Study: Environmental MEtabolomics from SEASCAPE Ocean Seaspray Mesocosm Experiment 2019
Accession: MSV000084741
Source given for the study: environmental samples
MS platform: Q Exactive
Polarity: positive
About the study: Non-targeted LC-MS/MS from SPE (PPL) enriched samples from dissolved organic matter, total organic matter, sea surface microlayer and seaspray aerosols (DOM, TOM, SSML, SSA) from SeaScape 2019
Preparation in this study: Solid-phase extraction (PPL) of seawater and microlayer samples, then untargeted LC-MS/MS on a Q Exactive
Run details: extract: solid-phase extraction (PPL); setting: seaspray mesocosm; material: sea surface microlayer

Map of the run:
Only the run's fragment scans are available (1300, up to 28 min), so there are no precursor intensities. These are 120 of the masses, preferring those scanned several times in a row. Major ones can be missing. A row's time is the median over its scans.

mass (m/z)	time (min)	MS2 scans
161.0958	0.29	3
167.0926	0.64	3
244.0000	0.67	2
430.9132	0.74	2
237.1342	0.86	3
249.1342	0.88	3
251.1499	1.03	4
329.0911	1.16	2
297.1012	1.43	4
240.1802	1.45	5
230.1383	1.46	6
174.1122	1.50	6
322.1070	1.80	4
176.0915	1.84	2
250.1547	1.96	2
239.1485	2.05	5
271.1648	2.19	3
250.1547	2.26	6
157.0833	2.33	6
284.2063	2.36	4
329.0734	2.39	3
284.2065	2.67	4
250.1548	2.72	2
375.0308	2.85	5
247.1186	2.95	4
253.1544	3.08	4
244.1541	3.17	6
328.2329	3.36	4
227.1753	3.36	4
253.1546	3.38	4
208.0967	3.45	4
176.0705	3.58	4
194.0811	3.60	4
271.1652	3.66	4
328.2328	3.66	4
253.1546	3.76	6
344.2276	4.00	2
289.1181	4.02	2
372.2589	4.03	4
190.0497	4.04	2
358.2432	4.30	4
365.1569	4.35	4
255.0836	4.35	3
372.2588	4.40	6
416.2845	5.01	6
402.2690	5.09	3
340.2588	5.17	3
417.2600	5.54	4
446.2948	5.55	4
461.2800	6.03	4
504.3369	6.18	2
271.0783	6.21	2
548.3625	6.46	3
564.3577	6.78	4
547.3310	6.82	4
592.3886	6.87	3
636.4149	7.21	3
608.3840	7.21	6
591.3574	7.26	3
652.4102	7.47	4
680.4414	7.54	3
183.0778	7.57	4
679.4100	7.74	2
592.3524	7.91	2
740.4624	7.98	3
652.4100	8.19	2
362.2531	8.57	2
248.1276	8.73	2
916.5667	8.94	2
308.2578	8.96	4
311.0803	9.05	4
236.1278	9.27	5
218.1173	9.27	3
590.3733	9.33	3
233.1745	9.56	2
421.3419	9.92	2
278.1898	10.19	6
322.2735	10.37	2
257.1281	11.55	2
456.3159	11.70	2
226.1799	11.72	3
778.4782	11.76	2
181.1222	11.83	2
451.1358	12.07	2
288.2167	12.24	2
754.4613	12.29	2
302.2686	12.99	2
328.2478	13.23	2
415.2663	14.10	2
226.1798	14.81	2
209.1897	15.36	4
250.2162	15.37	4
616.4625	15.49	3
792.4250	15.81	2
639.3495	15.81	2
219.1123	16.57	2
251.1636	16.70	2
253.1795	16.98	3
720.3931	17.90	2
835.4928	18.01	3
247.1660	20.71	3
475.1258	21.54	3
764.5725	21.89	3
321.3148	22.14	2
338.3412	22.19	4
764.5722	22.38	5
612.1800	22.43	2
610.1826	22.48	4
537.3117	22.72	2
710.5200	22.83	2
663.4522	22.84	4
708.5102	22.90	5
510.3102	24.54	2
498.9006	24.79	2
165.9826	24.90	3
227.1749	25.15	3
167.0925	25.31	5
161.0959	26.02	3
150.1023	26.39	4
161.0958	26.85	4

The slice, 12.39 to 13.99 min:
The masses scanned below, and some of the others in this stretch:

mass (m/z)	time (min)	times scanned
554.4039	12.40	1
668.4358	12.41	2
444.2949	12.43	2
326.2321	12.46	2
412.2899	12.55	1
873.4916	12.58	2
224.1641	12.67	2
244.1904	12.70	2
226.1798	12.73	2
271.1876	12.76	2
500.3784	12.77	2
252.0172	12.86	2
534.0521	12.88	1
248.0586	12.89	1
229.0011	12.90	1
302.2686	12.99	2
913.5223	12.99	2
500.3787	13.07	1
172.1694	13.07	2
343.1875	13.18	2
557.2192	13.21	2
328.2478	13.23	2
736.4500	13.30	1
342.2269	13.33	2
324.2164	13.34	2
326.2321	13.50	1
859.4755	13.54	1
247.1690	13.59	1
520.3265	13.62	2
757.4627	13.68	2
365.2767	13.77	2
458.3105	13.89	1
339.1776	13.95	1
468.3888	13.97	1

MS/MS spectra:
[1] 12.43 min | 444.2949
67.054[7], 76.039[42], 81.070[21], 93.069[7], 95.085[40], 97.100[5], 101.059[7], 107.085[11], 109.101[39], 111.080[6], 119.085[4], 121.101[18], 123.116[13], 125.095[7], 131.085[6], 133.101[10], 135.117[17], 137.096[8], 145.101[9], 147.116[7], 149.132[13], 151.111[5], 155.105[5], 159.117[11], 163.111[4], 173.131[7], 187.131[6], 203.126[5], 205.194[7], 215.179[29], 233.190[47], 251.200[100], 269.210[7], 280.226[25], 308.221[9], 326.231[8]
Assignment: Likely formula C23H41NO7 ([M+H]+, ion C23H42NO7+).
Annotated peaks: 326.231 C18H32NO4+; 308.221 C18H30NO3+; 280.226 C17H30NO2+; 269.210 C16H29O3+; 251.200 C16H27O2+; 233.190 C16H25O+; 215.179 C16H23+; 205.194 C15H25+; 203.126 C10H19O4+; 187.131 C10H19O3+; 173.131 C13H17+; 163.111 C11H15O+; 159.117 C12H15+; 155.105 C9H15O2+; 151.111 C10H15O+; 149.132 C11H17+; 147.116 C11H15+; 145.101 C11H13+; 137.096 C9H13O+; 135.117 C10H15+; 133.101 C10H13+; 131.085 C10H11+; 125.095 C8H13O+; 123.116 C9H15+; 121.101 C9H13+; 119.085 C9H11+; 111.080 C7H11O+; 109.101 C8H13+; 107.085 C8H11+; 101.059 C5H9O2+; 97.100 C7H13+; 95.085 C7H11+; 93.069 C7H9+; 81.070 C6H9+; 76.039 C2H6NO2+; 67.054 C5H7+

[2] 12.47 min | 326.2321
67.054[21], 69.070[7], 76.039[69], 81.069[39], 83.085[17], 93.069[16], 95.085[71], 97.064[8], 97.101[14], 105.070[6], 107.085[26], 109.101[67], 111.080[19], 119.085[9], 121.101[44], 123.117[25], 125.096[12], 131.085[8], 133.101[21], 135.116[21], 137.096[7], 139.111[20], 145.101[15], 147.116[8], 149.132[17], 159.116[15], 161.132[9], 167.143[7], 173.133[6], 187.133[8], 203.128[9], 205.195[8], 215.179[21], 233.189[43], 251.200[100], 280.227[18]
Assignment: Tentatively the lipid FA 16:2;O amide of glycine (C18H31NO4, [M+H]+).
Annotated peaks: 251.200 C16H27O2+ (C2H5NO2 lost); 233.189 C16H25O+ (C2H7NO3 lost); 215.179 C16H23+; 205.195 C15H25+; 203.128 C10H19O4+; 187.133 C10H19O3+; 173.133 C13H17+; 167.143 C11H19O+; 161.132 C12H17+; 159.116 C12H15+; 149.132 C11H17+; 147.116 C11H15+; 145.101 C11H13+; 139.111 C9H15O+; 137.096 C9H13O+; 135.116 C10H15+; 133.101 C10H13+; 131.085 C10H11+; 125.096 C8H13O+; 123.117 C9H15+; 121.101 C9H13+; 119.085 C9H11+; 111.080 C7H11O+; 109.101 C8H13+; 107.085 C8H11+; 105.070 C8H9+; 97.101 C7H13+; 97.064 C6H9O+; 95.085 C7H11+; 93.069 C7H9+; 83.085 C6H11+; 81.069 C6H9+; 76.039 C2H6NO2+; 69.070 C5H9+; 67.054 C5H7+

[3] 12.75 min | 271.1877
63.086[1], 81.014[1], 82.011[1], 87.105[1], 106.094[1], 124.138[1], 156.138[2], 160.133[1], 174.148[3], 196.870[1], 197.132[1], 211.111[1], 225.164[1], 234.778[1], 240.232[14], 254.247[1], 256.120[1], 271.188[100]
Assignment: Formula: undetermined. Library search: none.

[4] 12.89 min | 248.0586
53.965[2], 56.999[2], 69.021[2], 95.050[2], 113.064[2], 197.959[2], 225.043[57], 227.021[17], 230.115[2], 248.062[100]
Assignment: Reads as siloxane background ion.

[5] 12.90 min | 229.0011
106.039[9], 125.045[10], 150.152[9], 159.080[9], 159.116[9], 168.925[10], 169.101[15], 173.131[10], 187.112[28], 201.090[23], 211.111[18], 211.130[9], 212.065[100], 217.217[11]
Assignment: Formula: undetermined. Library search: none.

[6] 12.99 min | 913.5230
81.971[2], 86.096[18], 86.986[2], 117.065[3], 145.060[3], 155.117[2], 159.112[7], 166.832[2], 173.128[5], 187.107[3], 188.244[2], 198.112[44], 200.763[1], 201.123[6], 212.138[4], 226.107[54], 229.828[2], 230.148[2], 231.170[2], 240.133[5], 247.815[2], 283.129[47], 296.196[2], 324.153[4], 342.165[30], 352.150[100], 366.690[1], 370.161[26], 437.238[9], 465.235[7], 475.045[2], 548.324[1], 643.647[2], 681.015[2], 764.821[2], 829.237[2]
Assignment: Low-mass fragments fit 173.128 C8H17N2O2+, 159.112 C7H15N2O2+, 86.096 C5H12N+. Formula: undetermined. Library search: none.

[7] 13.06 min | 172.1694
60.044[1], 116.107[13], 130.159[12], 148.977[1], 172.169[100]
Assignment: Likely formula C10H21NO ([M+H]+, ion C10H22NO+).
Candidates for C10H21NO [M+H]+, with the chance of each: N,N-Dibutylacetamide, CCCCN(CCCC)C(C)=O (17%); something else (83%)
Annotated peaks: 172.169 C10H22NO+ (precursor); 130.159 C8H20N+ (C2H2O lost); 116.107 C6H14NO+ (C4H8 lost); 60.044 C2H6NO+

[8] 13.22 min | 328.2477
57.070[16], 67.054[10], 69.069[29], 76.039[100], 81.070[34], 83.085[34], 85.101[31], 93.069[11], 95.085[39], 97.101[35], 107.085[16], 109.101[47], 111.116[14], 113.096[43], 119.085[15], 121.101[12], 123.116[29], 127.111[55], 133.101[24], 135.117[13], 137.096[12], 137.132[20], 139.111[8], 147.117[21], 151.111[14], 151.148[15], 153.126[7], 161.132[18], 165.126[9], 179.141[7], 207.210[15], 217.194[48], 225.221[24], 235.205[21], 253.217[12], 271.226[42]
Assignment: Likely formula C18H33NO4 ([M+H]+, ion C18H34NO4+).
Annotated peaks: 271.226 C16H31O3+ (C2H3NO lost); 235.205 C16H27O+ (C2H7NO3 lost); 225.221 C15H29O+; 217.194 C16H25+; 207.210 C15H27+; 161.132 C12H17+; 153.126 C10H17O+; 151.148 C11H19+; 151.111 C10H15O+; 147.117 C11H15+; 139.111 C9H15O+; 137.132 C10H17+; 137.096 C9H13O+; 135.117 C10H15+; 133.101 C10H13+; 127.111 C8H15O+; 123.116 C9H15+; 121.101 C9H13+; 119.085 C9H11+; 113.096 C7H13O+; 111.116 C8H15+; 109.101 C8H13+; 107.085 C8H11+; 97.101 C7H13+; 95.085 C7H11+; 93.069 C7H9+; 85.101 C6H13+; 83.085 C6H11+; 81.070 C6H9+; 76.039 C2H6NO2+; 69.069 C5H9+; 67.054 C5H7+; 57.070 C4H9+

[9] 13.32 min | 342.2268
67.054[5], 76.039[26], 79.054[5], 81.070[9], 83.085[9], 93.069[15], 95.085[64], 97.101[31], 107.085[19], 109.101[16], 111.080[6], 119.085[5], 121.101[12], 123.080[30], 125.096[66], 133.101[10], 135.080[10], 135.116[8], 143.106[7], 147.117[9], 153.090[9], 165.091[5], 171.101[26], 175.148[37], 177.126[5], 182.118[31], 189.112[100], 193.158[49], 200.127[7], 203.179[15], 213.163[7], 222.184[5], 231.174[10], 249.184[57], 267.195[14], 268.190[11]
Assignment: Ion formula C18H32NO5+; adduct and structure open. Likely class: Carboxylic acids and derivatives.
Annotated peaks: 268.190 C15H26NO3+ (C3H6O2 lost); 267.195 C16H27O3+ (C2H5NO2 lost); 249.184 C16H25O2+ (C2H7NO3 lost); 231.174 C16H23O+; 222.184 C14H24NO+; 213.163 C16H21+; 203.179 C15H23+; 200.127 C10H18NO3+; 193.158 C13H21O+; 189.112 C9H17O4+; 182.118 C10H16NO2+; 177.126 C12H17O+; 175.148 C13H19+; 171.101 C9H15O3+; 165.091 C10H13O2+; 153.090 C9H13O2+; 147.117 C11H15+; 143.106 C8H15O2+; 135.116 C10H15+; 135.080 C9H11O+; 133.101 C10H13+; 125.096 C8H13O+; 123.080 C8H11O+; 121.101 C9H13+; 119.085 C9H11+; 111.080 C7H11O+; 109.101 C8H13+; 107.085 C8H11+; 97.101 C7H13+; 95.085 C7H11+; 93.069 C7H9+; 83.085 C6H11+; 81.070 C6H9+; 79.054 C6H7+; 76.039 C2H6NO2+; 67.054 C5H7+

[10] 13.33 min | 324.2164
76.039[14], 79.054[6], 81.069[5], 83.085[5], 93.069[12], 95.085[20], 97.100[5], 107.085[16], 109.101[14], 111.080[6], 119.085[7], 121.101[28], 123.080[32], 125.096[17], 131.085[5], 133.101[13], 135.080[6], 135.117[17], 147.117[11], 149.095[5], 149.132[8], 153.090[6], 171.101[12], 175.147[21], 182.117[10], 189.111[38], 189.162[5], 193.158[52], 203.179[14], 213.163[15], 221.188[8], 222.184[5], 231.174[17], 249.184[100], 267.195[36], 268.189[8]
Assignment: Ion formula C18H30NO4+; adduct and structure open.
Annotated peaks: 268.189 C15H26NO3+ (C3H4O lost); 267.195 C16H27O3+ (C2H3NO lost); 249.184 C16H25O2+ (C2H5NO2 lost); 231.174 C16H23O+ (C2H7NO3 lost); 222.184 C14H24NO+; 221.188 C15H25O+; 213.163 C16H21+; 203.179 C15H23+; 193.158 C13H21O+; 189.111 C9H17O4+; 182.117 C10H16NO2+; 175.147 C13H19+; 171.101 C9H15O3+; 153.090 C9H13O2+; 149.132 C11H17+; 149.095 C10H13O+; 147.117 C11H15+; 135.117 C10H15+; 135.080 C9H11O+; 133.101 C10H13+; 131.085 C10H11+; 125.096 C8H13O+; 123.080 C8H11O+; 121.101 C9H13+; 119.085 C9H11+; 111.080 C7H11O+; 109.101 C8H13+; 107.085 C8H11+; 97.100 C7H13+; 95.085 C7H11+; 93.069 C7H9+; 83.085 C6H11+; 81.069 C6H9+; 79.054 C6H7+; 76.039 C2H6NO2+

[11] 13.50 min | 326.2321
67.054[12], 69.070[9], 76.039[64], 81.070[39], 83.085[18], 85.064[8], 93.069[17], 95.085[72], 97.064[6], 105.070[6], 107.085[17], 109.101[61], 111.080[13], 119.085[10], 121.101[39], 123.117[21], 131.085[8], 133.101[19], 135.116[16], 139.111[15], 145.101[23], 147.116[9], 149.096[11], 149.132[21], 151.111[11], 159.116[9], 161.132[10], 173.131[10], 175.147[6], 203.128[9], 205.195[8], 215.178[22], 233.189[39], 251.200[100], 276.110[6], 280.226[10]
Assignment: Tentatively the lipid FA 16:2;O amide of glycine (C18H31NO4, [M+H]+).
Annotated peaks: 280.226 C17H30NO2+ (CH2O2 lost); 251.200 C16H27O2+ (C2H5NO2 lost); 233.189 C16H25O+ (C2H7NO3 lost); 215.178 C16H23+; 205.195 C15H25+; 203.128 C10H19O4+; 175.147 C13H19+; 173.131 C13H17+; 161.132 C12H17+; 159.116 C12H15+; 151.111 C10H15O+; 149.132 C11H17+; 149.096 C10H13O+; 147.116 C11H15+; 145.101 C11H13+; 139.111 C9H15O+; 135.116 C10H15+; 133.101 C10H13+; 131.085 C10H11+; 123.117 C9H15+; 121.101 C9H13+; 119.085 C9H11+; 111.080 C7H11O+; 109.101 C8H13+; 107.085 C8H11+; 105.070 C8H9+; 97.064 C6H9O+; 95.085 C7H11+; 93.069 C7H9+; 85.064 C5H9O+; 83.085 C6H11+; 81.070 C6H9+; 76.039 C2H6NO2+; 69.070 C5H9+; 67.054 C5H7+

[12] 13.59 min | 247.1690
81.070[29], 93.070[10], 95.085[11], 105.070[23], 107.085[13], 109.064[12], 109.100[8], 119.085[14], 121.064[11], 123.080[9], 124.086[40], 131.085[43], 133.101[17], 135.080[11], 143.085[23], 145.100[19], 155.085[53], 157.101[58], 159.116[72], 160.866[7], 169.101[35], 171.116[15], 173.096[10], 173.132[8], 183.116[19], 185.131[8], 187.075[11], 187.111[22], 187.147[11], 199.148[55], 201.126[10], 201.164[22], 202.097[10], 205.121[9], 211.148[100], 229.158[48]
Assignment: Ion formula C16H23O2+; adduct and structure open.
Annotated peaks: 229.158 C16H21O+ (H2O lost); 211.148 C16H19+ (2 H2O lost); 205.121 C13H17O2+ (C3H6 lost); 201.164 C15H21+ (CH2O2 lost); 201.126 C14H17O+ (C2H6O lost); 199.148 C15H19+ (CH4O2 lost); 187.147 C14H19+ (C2H4O2 lost); 187.111 C13H15O+ (C3H8O lost); 185.131 C14H17+ (C2H6O2 lost); 183.116 C14H15+; 173.132 C13H17+ (C3H6O2 lost); 173.096 C12H13O+ (C4H10O lost); 171.116 C13H15+ (C3H8O2 lost); 169.101 C13H13+; 159.116 C12H15+ (C4H8O2 lost); 157.101 C12H13+ (C4H10O2 lost); 145.100 C11H13+; 143.085 C11H11+; 135.080 C9H11O+; 133.101 C10H13+; 131.085 C10H11+; 123.080 C8H11O+; 121.064 C8H9O+; 119.085 C9H11+; 109.100 C8H13+; 109.064 C7H9O+; 107.085 C8H11+; 105.070 C8H9+; 95.085 C7H11+; 93.070 C7H9+; 81.070 C6H9+

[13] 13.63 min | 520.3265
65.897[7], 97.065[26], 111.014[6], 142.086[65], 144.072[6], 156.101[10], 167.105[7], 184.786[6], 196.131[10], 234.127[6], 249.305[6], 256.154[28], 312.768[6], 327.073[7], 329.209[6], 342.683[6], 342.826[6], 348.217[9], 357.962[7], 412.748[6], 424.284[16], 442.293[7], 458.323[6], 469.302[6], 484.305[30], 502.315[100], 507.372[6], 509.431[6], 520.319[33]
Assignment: Ion formula C29H46NO7+; adduct and structure open.
Annotated peaks: 520.319 C29H46NO7+ (precursor); 502.315 C29H44NO6+ (H2O lost); 484.305 C29H42NO5+ (2 H2O lost); 442.293 C27H40NO4+ (C2H6O3 lost); 424.284 C27H38NO3+; 348.217 C20H30NO4+; 256.154 C13H22NO4+; 234.127 C17H16N+; 167.105 C10H15O2+; 156.101 C8H14NO2+; 142.086 C7H12NO2+; 97.065 C6H9O+

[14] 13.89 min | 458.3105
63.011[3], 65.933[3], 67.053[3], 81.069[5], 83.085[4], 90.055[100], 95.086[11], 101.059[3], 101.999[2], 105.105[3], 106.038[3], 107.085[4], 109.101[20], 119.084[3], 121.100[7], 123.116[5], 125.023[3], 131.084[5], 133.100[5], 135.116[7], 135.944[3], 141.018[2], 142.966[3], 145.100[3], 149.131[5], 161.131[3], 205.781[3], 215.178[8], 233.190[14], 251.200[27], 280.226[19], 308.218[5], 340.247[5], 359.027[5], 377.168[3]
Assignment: Likely formula C24H43NO7 ([M+H]+, ion C24H44NO7+).
Annotated peaks: 340.247 C19H34NO4+; 280.226 C17H30NO2+; 251.200 C16H27O2+; 149.131 C11H17+; 135.116 C10H15+; 133.100 C10H13+; 131.084 C10H11+; 123.116 C9H15+; 121.100 C9H13+; 109.101 C8H13+; 107.085 C8H11+; 95.086 C7H11+; 90.055 C3H8NO2+; 81.069 C6H9+

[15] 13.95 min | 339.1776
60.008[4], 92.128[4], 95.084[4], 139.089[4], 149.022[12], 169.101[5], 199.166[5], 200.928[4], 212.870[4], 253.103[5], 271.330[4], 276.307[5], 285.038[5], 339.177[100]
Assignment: Best ion formula, uncertain: C16H28NaO6+.

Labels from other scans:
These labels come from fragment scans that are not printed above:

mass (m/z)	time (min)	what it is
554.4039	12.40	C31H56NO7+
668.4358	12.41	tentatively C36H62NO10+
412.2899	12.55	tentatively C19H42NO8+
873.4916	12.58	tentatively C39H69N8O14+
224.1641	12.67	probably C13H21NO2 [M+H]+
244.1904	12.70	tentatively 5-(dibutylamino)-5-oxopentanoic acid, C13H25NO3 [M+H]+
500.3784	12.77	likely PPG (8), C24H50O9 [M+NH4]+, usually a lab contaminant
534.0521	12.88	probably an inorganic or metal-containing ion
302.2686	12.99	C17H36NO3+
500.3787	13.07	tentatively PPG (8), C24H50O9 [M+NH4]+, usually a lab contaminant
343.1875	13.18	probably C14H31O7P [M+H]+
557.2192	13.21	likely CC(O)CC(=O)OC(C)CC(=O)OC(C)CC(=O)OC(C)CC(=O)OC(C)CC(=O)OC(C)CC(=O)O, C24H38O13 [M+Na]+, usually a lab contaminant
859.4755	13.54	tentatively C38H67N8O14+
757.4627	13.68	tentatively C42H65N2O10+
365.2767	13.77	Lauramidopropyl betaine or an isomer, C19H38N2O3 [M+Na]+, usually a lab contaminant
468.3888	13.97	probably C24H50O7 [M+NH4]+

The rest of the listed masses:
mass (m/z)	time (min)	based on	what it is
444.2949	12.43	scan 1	probably C23H41NO7 [M+H]+
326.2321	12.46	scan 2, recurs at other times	tentatively FA 16:2;O amide of glycine, C18H31NO4 [M+H]+ (perhaps background, or a peak's tail)
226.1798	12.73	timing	probably [M+H-H2O]+ of the molecule that gives 244.1904 (tentatively 5-(dibutylamino)-5-oxopentanoic acid)
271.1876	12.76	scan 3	unlabelled
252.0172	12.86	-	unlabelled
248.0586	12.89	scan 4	probably a siloxane background ion
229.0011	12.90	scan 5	unlabelled
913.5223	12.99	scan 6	unlabelled
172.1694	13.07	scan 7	probably C10H21NO [M+H]+
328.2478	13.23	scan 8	probably C18H33NO4 [M+H]+
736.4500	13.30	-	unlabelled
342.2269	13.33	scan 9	C18H32NO5+
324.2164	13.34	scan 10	C18H30NO4+
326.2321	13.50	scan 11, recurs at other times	tentatively FA 16:2;O amide of glycine, C18H31NO4 [M+H]+ (perhaps background, or a peak's tail)
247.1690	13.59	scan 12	C16H23O2+
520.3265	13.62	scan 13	C29H46NO7+
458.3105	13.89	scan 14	probably C24H43NO7 [M+H]+
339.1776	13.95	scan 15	tentatively C16H28NaO6+

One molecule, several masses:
- At 12.70 min, 2 masses probably come from one molecule, tentatively 5-(dibutylamino)-5-oxopentanoic acid (C13H25NO3): 244.1904 [M+H]+ and 226.1798 [M+H-H2O]+.